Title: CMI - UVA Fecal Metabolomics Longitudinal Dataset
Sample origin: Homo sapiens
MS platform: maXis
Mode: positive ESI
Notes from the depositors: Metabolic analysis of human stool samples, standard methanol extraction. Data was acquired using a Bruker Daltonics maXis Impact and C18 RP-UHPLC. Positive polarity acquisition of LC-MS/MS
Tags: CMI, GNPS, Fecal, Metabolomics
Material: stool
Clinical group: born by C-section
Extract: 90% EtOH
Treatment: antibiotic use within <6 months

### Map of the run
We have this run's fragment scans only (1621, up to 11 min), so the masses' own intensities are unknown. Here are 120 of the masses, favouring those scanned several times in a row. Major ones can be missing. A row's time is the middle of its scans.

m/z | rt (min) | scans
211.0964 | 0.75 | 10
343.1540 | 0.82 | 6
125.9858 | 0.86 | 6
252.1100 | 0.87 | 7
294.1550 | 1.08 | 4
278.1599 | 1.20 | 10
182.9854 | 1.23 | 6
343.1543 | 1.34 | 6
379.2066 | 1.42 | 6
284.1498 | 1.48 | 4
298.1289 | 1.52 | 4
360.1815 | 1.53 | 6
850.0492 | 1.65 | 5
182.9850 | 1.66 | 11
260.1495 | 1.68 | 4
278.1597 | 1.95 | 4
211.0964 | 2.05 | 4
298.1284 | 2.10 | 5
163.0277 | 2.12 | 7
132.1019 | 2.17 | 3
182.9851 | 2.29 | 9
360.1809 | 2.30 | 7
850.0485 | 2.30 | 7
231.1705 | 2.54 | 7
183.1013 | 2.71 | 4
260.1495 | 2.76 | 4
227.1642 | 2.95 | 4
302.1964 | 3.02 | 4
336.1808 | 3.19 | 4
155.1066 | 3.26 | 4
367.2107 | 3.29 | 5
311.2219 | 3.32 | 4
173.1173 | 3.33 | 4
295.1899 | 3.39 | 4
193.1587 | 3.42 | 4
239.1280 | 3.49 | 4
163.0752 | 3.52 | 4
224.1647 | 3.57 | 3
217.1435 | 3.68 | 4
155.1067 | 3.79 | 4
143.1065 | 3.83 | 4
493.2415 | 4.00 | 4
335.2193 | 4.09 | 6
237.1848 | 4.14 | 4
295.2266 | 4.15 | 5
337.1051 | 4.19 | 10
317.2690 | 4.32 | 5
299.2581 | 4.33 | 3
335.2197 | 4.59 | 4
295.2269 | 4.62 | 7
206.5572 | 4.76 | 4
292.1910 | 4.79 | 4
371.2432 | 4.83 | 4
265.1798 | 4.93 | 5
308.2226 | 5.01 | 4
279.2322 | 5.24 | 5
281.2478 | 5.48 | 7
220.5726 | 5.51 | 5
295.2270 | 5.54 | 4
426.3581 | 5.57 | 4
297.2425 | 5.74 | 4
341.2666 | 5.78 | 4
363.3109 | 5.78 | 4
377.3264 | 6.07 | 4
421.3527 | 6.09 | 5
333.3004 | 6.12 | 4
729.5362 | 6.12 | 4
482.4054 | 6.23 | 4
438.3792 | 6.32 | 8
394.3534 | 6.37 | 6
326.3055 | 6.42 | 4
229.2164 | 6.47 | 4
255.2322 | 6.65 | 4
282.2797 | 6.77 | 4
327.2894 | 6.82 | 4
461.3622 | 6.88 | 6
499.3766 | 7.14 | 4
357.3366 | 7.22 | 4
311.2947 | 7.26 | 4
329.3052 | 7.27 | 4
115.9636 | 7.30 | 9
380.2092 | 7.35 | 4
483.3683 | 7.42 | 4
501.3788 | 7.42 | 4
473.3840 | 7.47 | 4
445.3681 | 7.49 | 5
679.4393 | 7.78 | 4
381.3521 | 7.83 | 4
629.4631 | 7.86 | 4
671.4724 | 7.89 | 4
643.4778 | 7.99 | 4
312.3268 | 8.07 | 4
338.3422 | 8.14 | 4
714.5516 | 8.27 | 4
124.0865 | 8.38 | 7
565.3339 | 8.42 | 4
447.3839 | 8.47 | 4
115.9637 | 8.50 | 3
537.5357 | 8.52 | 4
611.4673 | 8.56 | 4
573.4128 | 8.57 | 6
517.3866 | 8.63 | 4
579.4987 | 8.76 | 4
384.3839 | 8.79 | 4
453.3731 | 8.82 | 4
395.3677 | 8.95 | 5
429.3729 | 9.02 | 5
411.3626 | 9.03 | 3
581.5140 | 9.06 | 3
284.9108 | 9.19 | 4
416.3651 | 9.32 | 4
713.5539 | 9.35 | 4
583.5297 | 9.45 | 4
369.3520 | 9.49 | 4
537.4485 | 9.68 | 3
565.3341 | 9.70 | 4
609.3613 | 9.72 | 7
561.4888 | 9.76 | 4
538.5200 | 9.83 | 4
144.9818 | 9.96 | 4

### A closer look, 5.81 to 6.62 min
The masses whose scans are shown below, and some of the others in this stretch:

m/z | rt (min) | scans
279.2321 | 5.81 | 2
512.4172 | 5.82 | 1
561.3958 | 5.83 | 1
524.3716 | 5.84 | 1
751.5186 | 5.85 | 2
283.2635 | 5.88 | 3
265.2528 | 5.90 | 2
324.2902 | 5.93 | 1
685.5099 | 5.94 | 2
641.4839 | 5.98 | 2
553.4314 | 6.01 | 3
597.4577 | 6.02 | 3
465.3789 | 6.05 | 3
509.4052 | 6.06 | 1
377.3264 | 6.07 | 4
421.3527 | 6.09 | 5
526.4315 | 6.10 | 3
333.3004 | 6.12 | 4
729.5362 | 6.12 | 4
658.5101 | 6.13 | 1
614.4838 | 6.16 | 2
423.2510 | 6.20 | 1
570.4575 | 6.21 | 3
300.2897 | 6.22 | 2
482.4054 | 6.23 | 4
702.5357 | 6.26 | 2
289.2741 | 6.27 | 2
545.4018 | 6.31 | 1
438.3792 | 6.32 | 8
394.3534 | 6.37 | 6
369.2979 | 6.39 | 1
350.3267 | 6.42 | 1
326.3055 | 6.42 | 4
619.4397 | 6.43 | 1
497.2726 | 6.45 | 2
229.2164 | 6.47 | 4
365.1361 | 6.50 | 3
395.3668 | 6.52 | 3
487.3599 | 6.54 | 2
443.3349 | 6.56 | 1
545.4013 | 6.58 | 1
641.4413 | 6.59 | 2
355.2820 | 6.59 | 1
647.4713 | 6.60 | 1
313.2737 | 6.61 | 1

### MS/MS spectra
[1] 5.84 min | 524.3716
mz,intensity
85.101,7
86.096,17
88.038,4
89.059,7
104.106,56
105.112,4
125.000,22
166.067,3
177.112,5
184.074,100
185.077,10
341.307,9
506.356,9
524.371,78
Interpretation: Level 3: LPC 18:0 | C26H54NO7P | [M+H]+.
Annotated peaks: 85.101 C6H13+; 86.096 C5H12N+; 104.106 C5H14NO+; 125.000 C2H6O4P+; 184.074 C5H15NO4P+; 524.371 C26H55NO7P+ (precursor)

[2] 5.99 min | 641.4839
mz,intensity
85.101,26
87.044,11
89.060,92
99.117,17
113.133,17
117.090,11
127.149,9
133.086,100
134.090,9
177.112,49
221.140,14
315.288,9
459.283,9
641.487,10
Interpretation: [M+H]+ of C33H68O11; a weak lead is C13-Alcohol-10-ethoxylate, CCCCCCCCCCCCCOCCOCCOCCOCCOCCOCCOCCOCCOCCOCCO or something close to it. (p = 0.51).
Annotated peaks: 85.101 C6H13+; 87.044 C4H7O2+; 89.060 C4H9O2+; 99.117 C7H15+; 113.133 C8H17+; 117.090 C6H13O2+; 127.149 C9H19+; 133.086 C6H13O3+; 177.112 C8H17O4+; 315.288 C19H39O3+; 641.487 C33H69O11+ (precursor)
Candidates for C33H68O11 [M+H]+, with the chance of each: C13-Alcohol-10-ethoxylate, CCCCCCCCCCCCCOCCOCCOCCOCCOCCOCCOCCOCCOCCOCCO (0.34); CC(C)CCCCCCCCCCOCCOCCOCCOCCOCCOCCOCCOCCOCCOCCO (0.03); something else (0.63)

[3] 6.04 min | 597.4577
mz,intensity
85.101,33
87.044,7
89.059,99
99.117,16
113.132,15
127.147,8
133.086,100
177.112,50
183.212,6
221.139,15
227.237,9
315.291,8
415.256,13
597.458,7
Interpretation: C31H65O10+; most likely C31H64O10 as [M+H]+. No structure assigned. (p = 0.84).
Annotated peaks: 85.101 C6H13+; 87.044 C4H7O2+; 89.059 C4H9O2+; 99.117 C7H15+; 113.132 C8H17+; 127.147 C9H19+; 133.086 C6H13O3+; 177.112 C8H17O4+; 227.237 C15H31O+; 597.458 C31H65O10+ (precursor)
Candidates for C31H64O10 [M+H]+, with the chance of each: CCCCCCCCCCCCCOCCOCCOCCOCCOCCOCCOCCOCCOCCO (0.35); CCCCCCCCCCC(C)COCCOCCOCCOCCOCCOCCOCCOCCOCCO (0.04); CC(C)CCCCCCCCCCOCCOCCOCCOCCOCCOCCOCCOCCOCCO (0.04); CCCCCCCC(CCCCC)OCCOCCOCCOCCOCCOCCOCCOCCOCCO (0.03); something else (0.54)

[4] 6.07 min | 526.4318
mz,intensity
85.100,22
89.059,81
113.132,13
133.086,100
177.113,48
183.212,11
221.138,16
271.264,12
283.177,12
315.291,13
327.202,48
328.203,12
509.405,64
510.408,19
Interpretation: C27H60NO8+; most likely C27H56O8 as [M+NH4]+. No structure assigned. (p = 0.90). Likely class: Organooxygen compounds.
Annotated peaks: 85.100 C6H13+; 113.132 C8H17+; 327.202 C14H31O8+; 509.405 C27H57O8+ loss of NH3
Candidates for C27H56O8 [M+NH4]+, with the chance of each: CCCCCCCCCCCCCOCCOCCOCCOCCOCCOCCOCCO (0.23); CC(C)CCCCCCCCCCOCCOCCOCCOCCOCCOCCOCCO (0.16); something else (0.61)

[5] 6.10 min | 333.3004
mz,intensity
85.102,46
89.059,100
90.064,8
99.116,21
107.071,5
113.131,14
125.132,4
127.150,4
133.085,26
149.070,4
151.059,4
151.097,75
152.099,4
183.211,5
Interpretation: [M+H]+ of C19H40O4; a weak lead is 2-[2-(2-tridecoxyethoxy)ethoxy]ethanol, CCCCCCCCCCCCCOCCOCCOCCO or something close to it. (p = 0.60). Likely class: Organooxygen compounds.
Annotated peaks: 85.102 C6H13+; 99.116 C7H15+; 107.071 C4H11O3+; 113.131 C8H17+; 151.097 C6H15O4+; 183.211 C13H27+

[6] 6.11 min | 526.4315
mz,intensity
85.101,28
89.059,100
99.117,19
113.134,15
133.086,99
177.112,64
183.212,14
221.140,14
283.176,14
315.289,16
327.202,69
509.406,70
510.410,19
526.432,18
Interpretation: C27H60NO8+; most likely C27H56O8 as [M+NH4]+. No structure assigned. (p = 0.89). Likely class: Organooxygen compounds.
Annotated peaks: 85.101 C6H13+; 99.117 C7H15+; 327.202 C14H31O8+; 526.432 C27H60NO8+ (precursor)
Candidates for C27H56O8 [M+NH4]+, with the chance of each: CCCCCCCCCCCCCOCCOCCOCCOCCOCCOCCOCCO (0.23); CC(C)CCCCCCCCCCOCCOCCOCCOCCOCCOCCOCCO (0.16); something else (0.61)

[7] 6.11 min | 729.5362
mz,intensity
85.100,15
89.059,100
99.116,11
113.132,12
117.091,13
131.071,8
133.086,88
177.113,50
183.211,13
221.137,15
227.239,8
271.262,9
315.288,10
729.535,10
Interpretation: [M+H]+ of C37H76O13; a weak lead is CCCCCCCCCCCCCOCCOCCOCCOCCOCCOCCOCCOCCOCCOCCOCCOCCO or something close to it. (p = 0.51). Likely class: Organooxygen compounds.
Annotated peaks: 89.059 C4H9O2+; 99.116 C7H15+; 113.132 C8H17+; 117.091 C6H13O2+; 131.071 C6H11O3+; 133.086 C6H13O3+; 177.113 C8H17O4+; 183.211 C13H27+; 271.262 C17H35O2+; 729.535 C37H77O13+ (precursor)
Candidates for C37H76O13 [M+H]+, with the chance of each: CCCCCCCCCCCCCOCCOCCOCCOCCOCCOCCOCCOCCOCCOCCOCCOCCO (0.36); CC(C)CCCCCCCCCCOCCOCCOCCOCCOCCOCCOCCOCCOCCOCCOCCOCCO (0.06); CCCCCCC(CCCCC)COCCOCCOCCOCCOCCOCCOCCOCCOCCOCCOCCOCCO (0.05); CCCCCCCC(CCCCC)OCCOCCOCCOCCOCCOCCOCCOCCOCCOCCOCCOCCO (0.04); something else (0.49)

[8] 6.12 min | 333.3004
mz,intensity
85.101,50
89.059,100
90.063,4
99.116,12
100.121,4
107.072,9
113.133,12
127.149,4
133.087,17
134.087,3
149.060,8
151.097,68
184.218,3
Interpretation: [M+H]+ of C19H40O4; a weak lead is 2-[2-(2-tridecoxyethoxy)ethoxy]ethanol, CCCCCCCCCCCCCOCCOCCOCCO or something close to it. (p = 0.61). Likely class: Organooxygen compounds.
Annotated peaks: 85.101 C6H13+; 99.116 C7H15+; 113.133 C8H17+; 151.097 C6H15O4+

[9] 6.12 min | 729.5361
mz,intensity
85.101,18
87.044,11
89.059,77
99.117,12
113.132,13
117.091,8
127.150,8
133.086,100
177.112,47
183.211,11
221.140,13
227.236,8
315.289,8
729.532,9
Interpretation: [M+H]+ of C37H76O13; a weak lead is CCCCCCCCCCCCCOCCOCCOCCOCCOCCOCCOCCOCCOCCOCCOCCOCCO or something close to it. (p = 0.51). Likely class: Organooxygen compounds.
Annotated peaks: 85.101 C6H13+; 87.044 C4H7O2+; 89.059 C4H9O2+; 99.117 C7H15+; 113.132 C8H17+; 117.091 C6H13O2+; 133.086 C6H13O3+; 177.112 C8H17O4+; 183.211 C13H27+; 227.236 C15H31O+; 315.289 C19H39O3+; 729.532 C37H77O13+ (precursor)
Candidates for C37H76O13 [M+H]+, with the chance of each: CCCCCCCCCCCCCOCCOCCOCCOCCOCCOCCOCCOCCOCCOCCOCCOCCO (0.36); CC(C)CCCCCCCCCCOCCOCCOCCOCCOCCOCCOCCOCCOCCOCCOCCOCCO (0.06); CCCCCCC(CCCCC)COCCOCCOCCOCCOCCOCCOCCOCCOCCOCCOCCOCCO (0.05); CCCCCCCC(CCCCC)OCCOCCOCCOCCOCCOCCOCCOCCOCCOCCOCCOCCO (0.04); something else (0.49)

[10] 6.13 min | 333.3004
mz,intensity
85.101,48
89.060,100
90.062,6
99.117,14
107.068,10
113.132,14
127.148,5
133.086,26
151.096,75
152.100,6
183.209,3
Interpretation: [M+H]+ of C19H40O4; a weak lead is 2-[2-(2-tridecoxyethoxy)ethoxy]ethanol, CCCCCCCCCCCCCOCCOCCOCCO or something close to it. (p = 0.61). Likely class: Organooxygen compounds.
Annotated peaks: 85.101 C6H13+; 99.117 C7H15+; 113.132 C8H17+; 127.148 C9H19+; 151.096 C6H15O4+

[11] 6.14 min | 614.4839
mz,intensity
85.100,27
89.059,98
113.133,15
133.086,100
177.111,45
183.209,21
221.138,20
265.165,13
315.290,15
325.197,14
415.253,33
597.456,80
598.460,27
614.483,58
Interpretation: [M+NH4]+ of C31H64O10; a weak lead is CCCCCCCCCCCCCOCCOCCOCCOCCOCCOCCOCCOCCOCCO or something close to it. (p = 0.51). Likely class: Organooxygen compounds.
Annotated peaks: 85.100 C6H13+; 89.059 C4H9O2+; 113.133 C8H17+; 133.086 C6H13O3+; 177.111 C8H17O4+; 183.209 C13H27+; 221.138 C10H21O5+; 265.165 C12H25O6+; 315.290 C22H37N+•; 415.253 C18H39O10+; 597.456 C31H65O10+ loss of NH3; 614.483 C31H68NO10+ (precursor)
Candidates for C31H64O10 [M+NH4]+, with the chance of each: CCCCCCCCCCCCCOCCOCCOCCOCCOCCOCCOCCOCCOCCO (0.37); CC(C)CCCCCCCCCCOCCOCCOCCOCCOCCOCCOCCOCCOCCO (0.06); CCCCCCCCCCC(C)COCCOCCOCCOCCOCCOCCOCCOCCOCCO (0.04); something else (0.53)

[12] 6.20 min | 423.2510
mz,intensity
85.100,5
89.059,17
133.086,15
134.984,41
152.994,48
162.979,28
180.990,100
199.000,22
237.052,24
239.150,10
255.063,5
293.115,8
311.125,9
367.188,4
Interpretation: C20H40O7P+; most likely C20H39O7P as [M+H]+. No structure assigned. (p = 0.99).
Annotated peaks: 85.100 C6H13+; 89.059 C4H9O2+; 133.086 C6H13O3+; 134.984 C3H4O4P+; 152.994 C3H6O5P+; 162.979 C4H4O5P+; 180.990 C4H6O6P+; 199.000 C4H8O7P+; 237.052 C8H14O6P+; 255.063 C8H16O7P+; 293.115 C12H22O6P+; 311.125 C12H24O7P+; 367.188 C16H32O7P+ loss of C4H8
Candidates for C20H39O7P [M+H]+, with the chance of each: dibutyl 2-dibutoxyphosphorylbutanedioate, CCCCOC(=O)CC(C(=O)OCCCC)P(=O)(OCCCC)OCCCC (0.34); (1,4-dioctoxy-1,4-dioxobutan-2-yl)phosphonic acid, CCCCCCCCOC(=O)CC(C(=O)OCCCCCCCC)P(=O)(O)O (0.07); something else (0.59)

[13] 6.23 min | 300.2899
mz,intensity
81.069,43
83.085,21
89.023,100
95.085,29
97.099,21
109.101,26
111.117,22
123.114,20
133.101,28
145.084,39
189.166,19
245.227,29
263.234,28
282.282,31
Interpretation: Composition C18H38NO2+; not identified further. Some main peaks are unassigned, so the spectrum may be mixed.

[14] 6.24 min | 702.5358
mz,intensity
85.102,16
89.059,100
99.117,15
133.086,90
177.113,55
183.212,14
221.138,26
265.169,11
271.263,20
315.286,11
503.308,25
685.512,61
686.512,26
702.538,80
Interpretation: [M+NH4]+ of C35H72O12; a weak lead is CCCCCCCCCCCCCOCCOCCOCCOCCOCCOCCOCCOCCOCCOCCOCCO or something close to it. (p = 0.51). Likely class: Organooxygen compounds.
Annotated peaks: 85.102 C6H13+; 89.059 C4H9O2+; 99.117 C7H15+; 133.086 C6H13O3+; 221.138 C10H21O5+; 271.263 C17H35O2+; 702.538 C35H76NO12+ (precursor)
Candidates for C35H72O12 [M+NH4]+, with the chance of each: CCCCCCCCCCCCCOCCOCCOCCOCCOCCOCCOCCOCCOCCOCCOCCO (0.41); CC(C)CCCCCCCCCCOCCOCCOCCOCCOCCOCCOCCOCCOCCOCCOCCO (0.07); something else (0.52)

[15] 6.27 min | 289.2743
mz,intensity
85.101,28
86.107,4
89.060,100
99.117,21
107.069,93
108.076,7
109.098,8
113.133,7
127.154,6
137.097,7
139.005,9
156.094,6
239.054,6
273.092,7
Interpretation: Best ion formula, uncertain: C17H37O3+. This scan alone may not settle the call. (p = 0.88).
Annotated peaks: 85.101 C6H13+; 99.117 C7H15+; 113.133 C8H17+
Candidates for C17H36O3 [M+H]+, with the chance of each: 2-(2-tridecoxyethoxy)ethanol, CCCCCCCCCCCCCOCCOCCO (0.04); 2-[2-(11-methyldodecoxy)ethoxy]ethanol, CC(C)CCCCCCCCCCOCCOCCO (0.03); 2-(2-tridecan-5-yloxyethoxy)ethanol, CCCCCCCCC(CCCC)OCCOCCO (0.03); something else (0.90)

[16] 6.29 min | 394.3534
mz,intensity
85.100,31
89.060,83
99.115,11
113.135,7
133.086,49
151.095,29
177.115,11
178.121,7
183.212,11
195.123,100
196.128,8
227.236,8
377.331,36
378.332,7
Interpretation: [M+NH4]+ of C21H44O5; a weak lead is 2-[2-[2-(2-tridecoxyethoxy)ethoxy]ethoxy]ethanol, CCCCCCCCCCCCCOCCOCCOCCOCCO or something close to it. (p = 0.58). Likely class: Organooxygen compounds. This scan alone may not settle the call.
Annotated peaks: 195.123 C8H19O5+

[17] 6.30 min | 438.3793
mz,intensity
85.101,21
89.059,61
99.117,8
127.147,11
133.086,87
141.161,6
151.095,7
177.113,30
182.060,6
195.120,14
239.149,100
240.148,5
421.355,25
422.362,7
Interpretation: C23H52NO6+; most likely C23H48O6 as [M+NH4]+. No structure assigned. (p = 0.84). Likely class: Organooxygen compounds.
Annotated peaks: 85.101 C6H13+; 99.117 C7H15+; 127.147 C9H19+; 239.149 C10H23O6+
Candidates for C23H48O6 [M+NH4]+, with the chance of each: 2-[2-[2-[2-(2-tridecoxyethoxy)ethoxy]ethoxy]ethoxy]ethanol, CCCCCCCCCCCCCOCCOCCOCCOCCOCCO (0.13); CCCCCCCCCCCC(C)OCCOCCOCCOCCOCCO (in silico) (0.08); CCCCCCCC(CCCCC)OCCOCCOCCOCCOCCO (0.03); something else (0.76)

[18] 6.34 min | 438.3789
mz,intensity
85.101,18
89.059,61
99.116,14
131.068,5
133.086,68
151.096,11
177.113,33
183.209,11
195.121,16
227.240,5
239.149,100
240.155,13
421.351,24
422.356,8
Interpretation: C23H52NO6+; most likely C23H48O6 as [M+NH4]+. No structure assigned. (p = 0.85).
Annotated peaks: 85.101 C6H13+; 151.096 C6H15O4+; 239.149 C10H23O6+; 421.351 C23H49O6+ loss of NH3
Candidates for C23H48O6 [M+NH4]+, with the chance of each: 2-[2-[2-[2-(2-tridecoxyethoxy)ethoxy]ethoxy]ethoxy]ethanol, CCCCCCCCCCCCCOCCOCCOCCOCCOCCO (0.13); CCCCCCCCCCCC(C)OCCOCCOCCOCCOCCO (in silico) (0.08); CCCCCCCC(CCCCC)OCCOCCOCCOCCOCCO (0.03); something else (0.76)

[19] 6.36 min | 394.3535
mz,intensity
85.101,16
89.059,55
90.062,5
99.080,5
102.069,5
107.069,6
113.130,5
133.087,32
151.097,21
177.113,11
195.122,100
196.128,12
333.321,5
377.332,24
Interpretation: C21H48NO5+; most likely C21H44O5 as [M+NH4]+. No structure assigned. This scan alone may not settle the call. (p = 0.91).
Annotated peaks: 85.101 C6H13+; 99.080 C6H11O+; 151.097 C6H15O4+; 195.122 C8H19O5+
Candidates for C21H44O5 [M+NH4]+, with the chance of each: 2-[2-[2-(2-tridecoxyethoxy)ethoxy]ethoxy]ethanol, CCCCCCCCCCCCCOCCOCCOCCOCCO (0.12); 2-[2-[2-(2-tridecan-7-yloxyethoxy)ethoxy]ethoxy]ethanol, CCCCCCC(CCCCCC)OCCOCCOCCOCCO (0.06); CCCCCCCCCCCC(C)OCCOCCOCCOCCO (in silico) (0.04); something else (0.78)

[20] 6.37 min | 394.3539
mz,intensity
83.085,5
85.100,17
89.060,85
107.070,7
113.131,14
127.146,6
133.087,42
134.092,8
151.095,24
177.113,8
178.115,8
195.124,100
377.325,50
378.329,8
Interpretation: C21H48NO5+; most likely C21H44O5 as [M+NH4]+. No structure assigned. This scan alone may not settle the call. (p = 0.91).
Annotated peaks: 83.085 C6H11+; 107.070 C4H11O3+; 113.131 C8H17+; 151.095 C6H15O4+; 377.325 C21H45O5+ loss of NH3
Candidates for C21H44O5 [M+NH4]+, with the chance of each: 2-[2-[2-(2-tridecoxyethoxy)ethoxy]ethoxy]ethanol, CCCCCCCCCCCCCOCCOCCOCCOCCO (0.12); 2-[2-[2-(2-tridecan-7-yloxyethoxy)ethoxy]ethoxy]ethanol, CCCCCCC(CCCCCC)OCCOCCOCCOCCO (0.06); CCCCCCCCCCCC(C)OCCOCCOCCOCCO (in silico) (0.04); something else (0.78)

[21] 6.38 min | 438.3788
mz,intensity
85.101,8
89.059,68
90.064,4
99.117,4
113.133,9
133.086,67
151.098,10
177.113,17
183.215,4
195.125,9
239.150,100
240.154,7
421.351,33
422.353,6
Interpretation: C23H52NO6+; most likely C23H48O6 as [M+NH4]+. No structure assigned. (p = 0.98). Likely class: Organooxygen compounds.
Annotated peaks: 85.101 C6H13+; 99.117 C7H15+; 113.133 C8H17+; 151.098 C9H13NO+•; 421.351 C23H49O6+ loss of NH3

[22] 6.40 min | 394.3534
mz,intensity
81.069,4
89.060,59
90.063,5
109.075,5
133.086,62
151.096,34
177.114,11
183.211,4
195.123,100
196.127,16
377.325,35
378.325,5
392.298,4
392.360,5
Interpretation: C21H48NO5+; most likely C21H44O5 as [M+NH4]+. No structure assigned. (p = 0.89).
Annotated peaks: 151.096 C6H15O4+; 195.123 C8H19O5+; 377.325 C21H45O5+ loss of NH3
Candidates for C21H44O5 [M+NH4]+, with the chance of each: 2-[2-[2-(2-tridecoxyethoxy)ethoxy]ethoxy]ethanol, CCCCCCCCCCCCCOCCOCCOCCOCCO (0.25); 2-[2-[2-[2-(11-methyldodecoxy)ethoxy]ethoxy]ethoxy]ethanol, CC(C)CCCCCCCCCCOCCOCCOCCOCCO (0.03); something else (0.72)

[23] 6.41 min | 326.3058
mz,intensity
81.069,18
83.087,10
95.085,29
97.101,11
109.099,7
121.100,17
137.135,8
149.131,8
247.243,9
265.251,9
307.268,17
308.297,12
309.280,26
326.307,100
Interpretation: Composition C20H40NO2+; not identified further. This scan alone may not settle the call.

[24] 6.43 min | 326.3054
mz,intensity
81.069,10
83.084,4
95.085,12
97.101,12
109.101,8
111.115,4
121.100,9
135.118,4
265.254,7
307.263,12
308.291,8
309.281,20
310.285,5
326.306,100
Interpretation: Composition C20H40NO2+; not identified further.

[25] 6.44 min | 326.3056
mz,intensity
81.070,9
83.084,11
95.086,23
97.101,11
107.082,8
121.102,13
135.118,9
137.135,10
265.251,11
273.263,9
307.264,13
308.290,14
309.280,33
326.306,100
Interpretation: Composition C20H40NO2+; not identified further.

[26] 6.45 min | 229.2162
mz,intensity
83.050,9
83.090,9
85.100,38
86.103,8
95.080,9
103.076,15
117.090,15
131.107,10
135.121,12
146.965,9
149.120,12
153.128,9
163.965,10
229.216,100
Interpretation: C14H29O2+; most likely C14H28O2 as [M+H]+. No structure assigned.

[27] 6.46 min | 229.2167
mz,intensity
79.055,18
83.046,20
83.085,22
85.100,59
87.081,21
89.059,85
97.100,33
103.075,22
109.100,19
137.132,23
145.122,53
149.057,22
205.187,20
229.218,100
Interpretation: Low-mass fragments fit 145.122 C8H17O2+, 87.081 C5H11O+, 83.085 C6H11+.

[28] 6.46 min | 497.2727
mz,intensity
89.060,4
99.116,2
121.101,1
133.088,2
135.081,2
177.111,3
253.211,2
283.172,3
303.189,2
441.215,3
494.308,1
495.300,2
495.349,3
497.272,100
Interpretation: Composition C24H42NaO9+; not identified further. This ion alone may not settle the call.

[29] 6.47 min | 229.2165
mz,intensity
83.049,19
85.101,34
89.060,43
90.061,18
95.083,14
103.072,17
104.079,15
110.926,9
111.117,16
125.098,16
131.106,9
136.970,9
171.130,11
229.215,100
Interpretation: Composition C14H29O2+; not identified further.

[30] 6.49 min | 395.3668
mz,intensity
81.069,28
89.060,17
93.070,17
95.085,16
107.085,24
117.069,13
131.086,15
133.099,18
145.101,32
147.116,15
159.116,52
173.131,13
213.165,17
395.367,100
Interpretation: Best ion formula, uncertain: C29H47+. (p = 0.88). Likely class: Steroids and steroid derivatives.
Annotated peaks: 81.069 C6H9+; 93.070 C7H9+; 95.085 C7H11+; 107.085 C8H11+; 117.069 C9H9+; 131.086 C10H11+; 145.101 C11H13+; 147.116 C11H15+; 159.116 C12H15+; 395.367 C29H47+ (precursor)
Candidates, with the chance of each: Ikshusterol, CCC(CCC(C)C1CCC2C3C(O)C=C4CC(O)CCC4(C)C3CCC12C)C(C)C as [M+H-2H2O]+ (0.19); Stigmast-4-ene-3,6-diol, CCC(CCC(C)C1CCC2C3CC(O)C4=CC(O)CCC4(C)C3CCC12C)C(C)C as [M+H-2H2O]+ (0.04); CCC(CCC(C)C1CCC2C3C=CC4=CC=CCC4(C)C3CCC12C)C(C)C as [M+H]+ (0.04); something else (0.73)

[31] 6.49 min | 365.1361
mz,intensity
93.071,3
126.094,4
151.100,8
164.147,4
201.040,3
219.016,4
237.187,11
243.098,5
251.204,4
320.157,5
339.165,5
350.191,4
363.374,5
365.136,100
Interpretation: Composition C20H22NaO5+; not identified further. This ion alone may not settle the call.

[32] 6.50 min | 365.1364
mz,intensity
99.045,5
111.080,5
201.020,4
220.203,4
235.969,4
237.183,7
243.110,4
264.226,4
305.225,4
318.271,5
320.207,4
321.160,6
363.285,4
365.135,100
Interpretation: Composition C20H22NaO5+; not identified further. This ion alone may not settle the call.

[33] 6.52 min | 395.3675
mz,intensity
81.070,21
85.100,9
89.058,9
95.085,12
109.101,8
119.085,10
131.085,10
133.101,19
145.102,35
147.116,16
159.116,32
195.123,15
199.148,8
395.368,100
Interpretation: Best ion formula, uncertain: C29H47+. (p = 0.88). Likely class: Steroids and steroid derivatives.
Annotated peaks: 81.070 C6H9+; 85.100 C6H13+; 95.085 C7H11+; 109.101 C8H13+; 119.085 C9H11+; 131.085 C10H11+; 133.101 C10H13+; 145.102 C11H13+; 147.116 C11H15+; 159.116 C12H15+; 199.148 C15H19+; 395.368 C29H47+ (precursor)
Candidates, with the chance of each: Ikshusterol, CCC(CCC(C)C1CCC2C3C(O)C=C4CC(O)CCC4(C)C3CCC12C)C(C)C as [M+H-2H2O]+ (0.19); Stigmast-4-ene-3,6-diol, CCC(CCC(C)C1CCC2C3CC(O)C4=CC(O)CCC4(C)C3CCC12C)C(C)C as [M+H-2H2O]+ (0.04); CCC(CCC(C)C1CCC2C3C=CC4=CC=CCC4(C)C3CCC12C)C(C)C as [M+H]+ (0.04); something else (0.73)

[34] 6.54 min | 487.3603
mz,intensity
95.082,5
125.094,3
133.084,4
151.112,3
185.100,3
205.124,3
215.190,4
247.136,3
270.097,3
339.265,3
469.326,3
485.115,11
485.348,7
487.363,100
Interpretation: Low-mass fragments fit 151.112 C10H15O+.

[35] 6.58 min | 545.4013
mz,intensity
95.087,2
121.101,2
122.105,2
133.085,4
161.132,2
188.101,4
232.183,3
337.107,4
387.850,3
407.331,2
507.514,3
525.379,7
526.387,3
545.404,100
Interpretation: Low-mass fragments fit 161.132 C12H17+, 121.101 C9H13+.

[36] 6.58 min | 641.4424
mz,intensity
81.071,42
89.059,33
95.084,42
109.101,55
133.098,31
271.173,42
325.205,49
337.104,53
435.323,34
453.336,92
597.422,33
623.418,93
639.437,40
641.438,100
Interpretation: Best ion formula, uncertain: C39H61O7+. The call may need more than this one scan.

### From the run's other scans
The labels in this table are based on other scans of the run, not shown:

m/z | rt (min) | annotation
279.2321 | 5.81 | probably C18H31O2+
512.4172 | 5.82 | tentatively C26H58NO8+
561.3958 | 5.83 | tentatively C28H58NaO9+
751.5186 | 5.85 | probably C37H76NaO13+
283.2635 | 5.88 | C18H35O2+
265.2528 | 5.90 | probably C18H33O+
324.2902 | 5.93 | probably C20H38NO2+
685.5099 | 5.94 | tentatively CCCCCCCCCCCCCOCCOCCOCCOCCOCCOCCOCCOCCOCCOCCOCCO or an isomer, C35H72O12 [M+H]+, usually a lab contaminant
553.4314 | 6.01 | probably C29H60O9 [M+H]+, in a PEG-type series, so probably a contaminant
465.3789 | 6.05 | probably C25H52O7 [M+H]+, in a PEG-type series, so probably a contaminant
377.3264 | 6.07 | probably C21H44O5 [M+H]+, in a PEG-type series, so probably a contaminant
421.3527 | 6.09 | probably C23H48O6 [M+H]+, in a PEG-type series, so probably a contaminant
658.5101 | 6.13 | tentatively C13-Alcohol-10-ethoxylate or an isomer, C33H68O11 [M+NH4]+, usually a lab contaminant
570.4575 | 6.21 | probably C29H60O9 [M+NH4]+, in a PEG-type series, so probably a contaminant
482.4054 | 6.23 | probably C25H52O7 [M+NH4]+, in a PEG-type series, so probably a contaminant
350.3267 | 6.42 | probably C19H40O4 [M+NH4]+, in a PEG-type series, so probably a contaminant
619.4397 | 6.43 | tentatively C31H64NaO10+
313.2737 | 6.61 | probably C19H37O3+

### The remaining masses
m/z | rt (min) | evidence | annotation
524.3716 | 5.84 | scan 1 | LPC 18:0, C26H54NO7P [M+H]+
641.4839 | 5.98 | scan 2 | tentatively C13-Alcohol-10-ethoxylate or an isomer, C33H68O11 [M+H]+, usually a lab contaminant
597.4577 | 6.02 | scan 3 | probably C31H64O10 [M+H]+, in a PEG-type series, so probably a contaminant
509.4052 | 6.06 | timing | probably [M+H]+ of the molecule that gives 526.4315 (C27H56O8), in a PEG-type series, so probably a contaminant
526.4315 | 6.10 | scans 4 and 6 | probably C27H56O8 [M+NH4]+, in a PEG-type series, so probably a contaminant
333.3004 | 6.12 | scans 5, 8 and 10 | tentatively 2-[2-(2-tridecoxyethoxy)ethoxy]ethanol or an isomer, C19H40O4 [M+H]+, usually a lab contaminant
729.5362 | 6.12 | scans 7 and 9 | tentatively CCCCCCCCCCCCCOCCOCCOCCOCCOCCOCCOCCOCCOCCOCCOCCOCCO or an isomer, C37H76O13 [M+H]+, usually a lab contaminant
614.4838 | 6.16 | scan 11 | tentatively CCCCCCCCCCCCCOCCOCCOCCOCCOCCOCCOCCOCCOCCO or an isomer, C31H64O10 [M+NH4]+, usually a lab contaminant
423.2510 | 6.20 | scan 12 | probably C20H39O7P [M+H]+
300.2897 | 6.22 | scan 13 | probably C18H38NO2+ (the spectrum may be mixed)
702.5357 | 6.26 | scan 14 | tentatively CCCCCCCCCCCCCOCCOCCOCCOCCOCCOCCOCCOCCOCCOCCOCCO or an isomer, C35H72O12 [M+NH4]+, usually a lab contaminant
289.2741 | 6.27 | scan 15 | tentatively C17H37O3+, in a PEG-type series, so probably a contaminant
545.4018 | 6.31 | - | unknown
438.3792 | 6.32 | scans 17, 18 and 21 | probably C23H48O6 [M+NH4]+, in a PEG-type series, so probably a contaminant
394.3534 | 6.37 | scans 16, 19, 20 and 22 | tentatively 2-[2-[2-(2-tridecoxyethoxy)ethoxy]ethoxy]ethanol or an isomer, C21H44O5 [M+NH4]+, usually a lab contaminant
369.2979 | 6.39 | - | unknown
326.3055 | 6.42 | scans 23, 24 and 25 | probably C20H40NO2+
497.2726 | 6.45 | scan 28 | probably C24H42NaO9+
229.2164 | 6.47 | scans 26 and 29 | probably C14H28O2 [M+H]+
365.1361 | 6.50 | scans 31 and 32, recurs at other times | probably C20H22NaO5+ (perhaps background, or a peak's tail)
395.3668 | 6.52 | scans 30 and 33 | tentatively C29H47+
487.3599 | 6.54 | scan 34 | unknown
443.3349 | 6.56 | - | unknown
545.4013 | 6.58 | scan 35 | unknown
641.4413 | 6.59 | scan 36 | tentatively C39H61O7+
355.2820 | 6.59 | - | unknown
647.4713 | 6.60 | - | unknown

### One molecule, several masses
- At 6.10 min, 2 masses probably come from one molecule, C27H56O8, in a PEG-type series, so probably a contaminant: 526.4315 [M+NH4]+ and 509.4052 [M+H]+.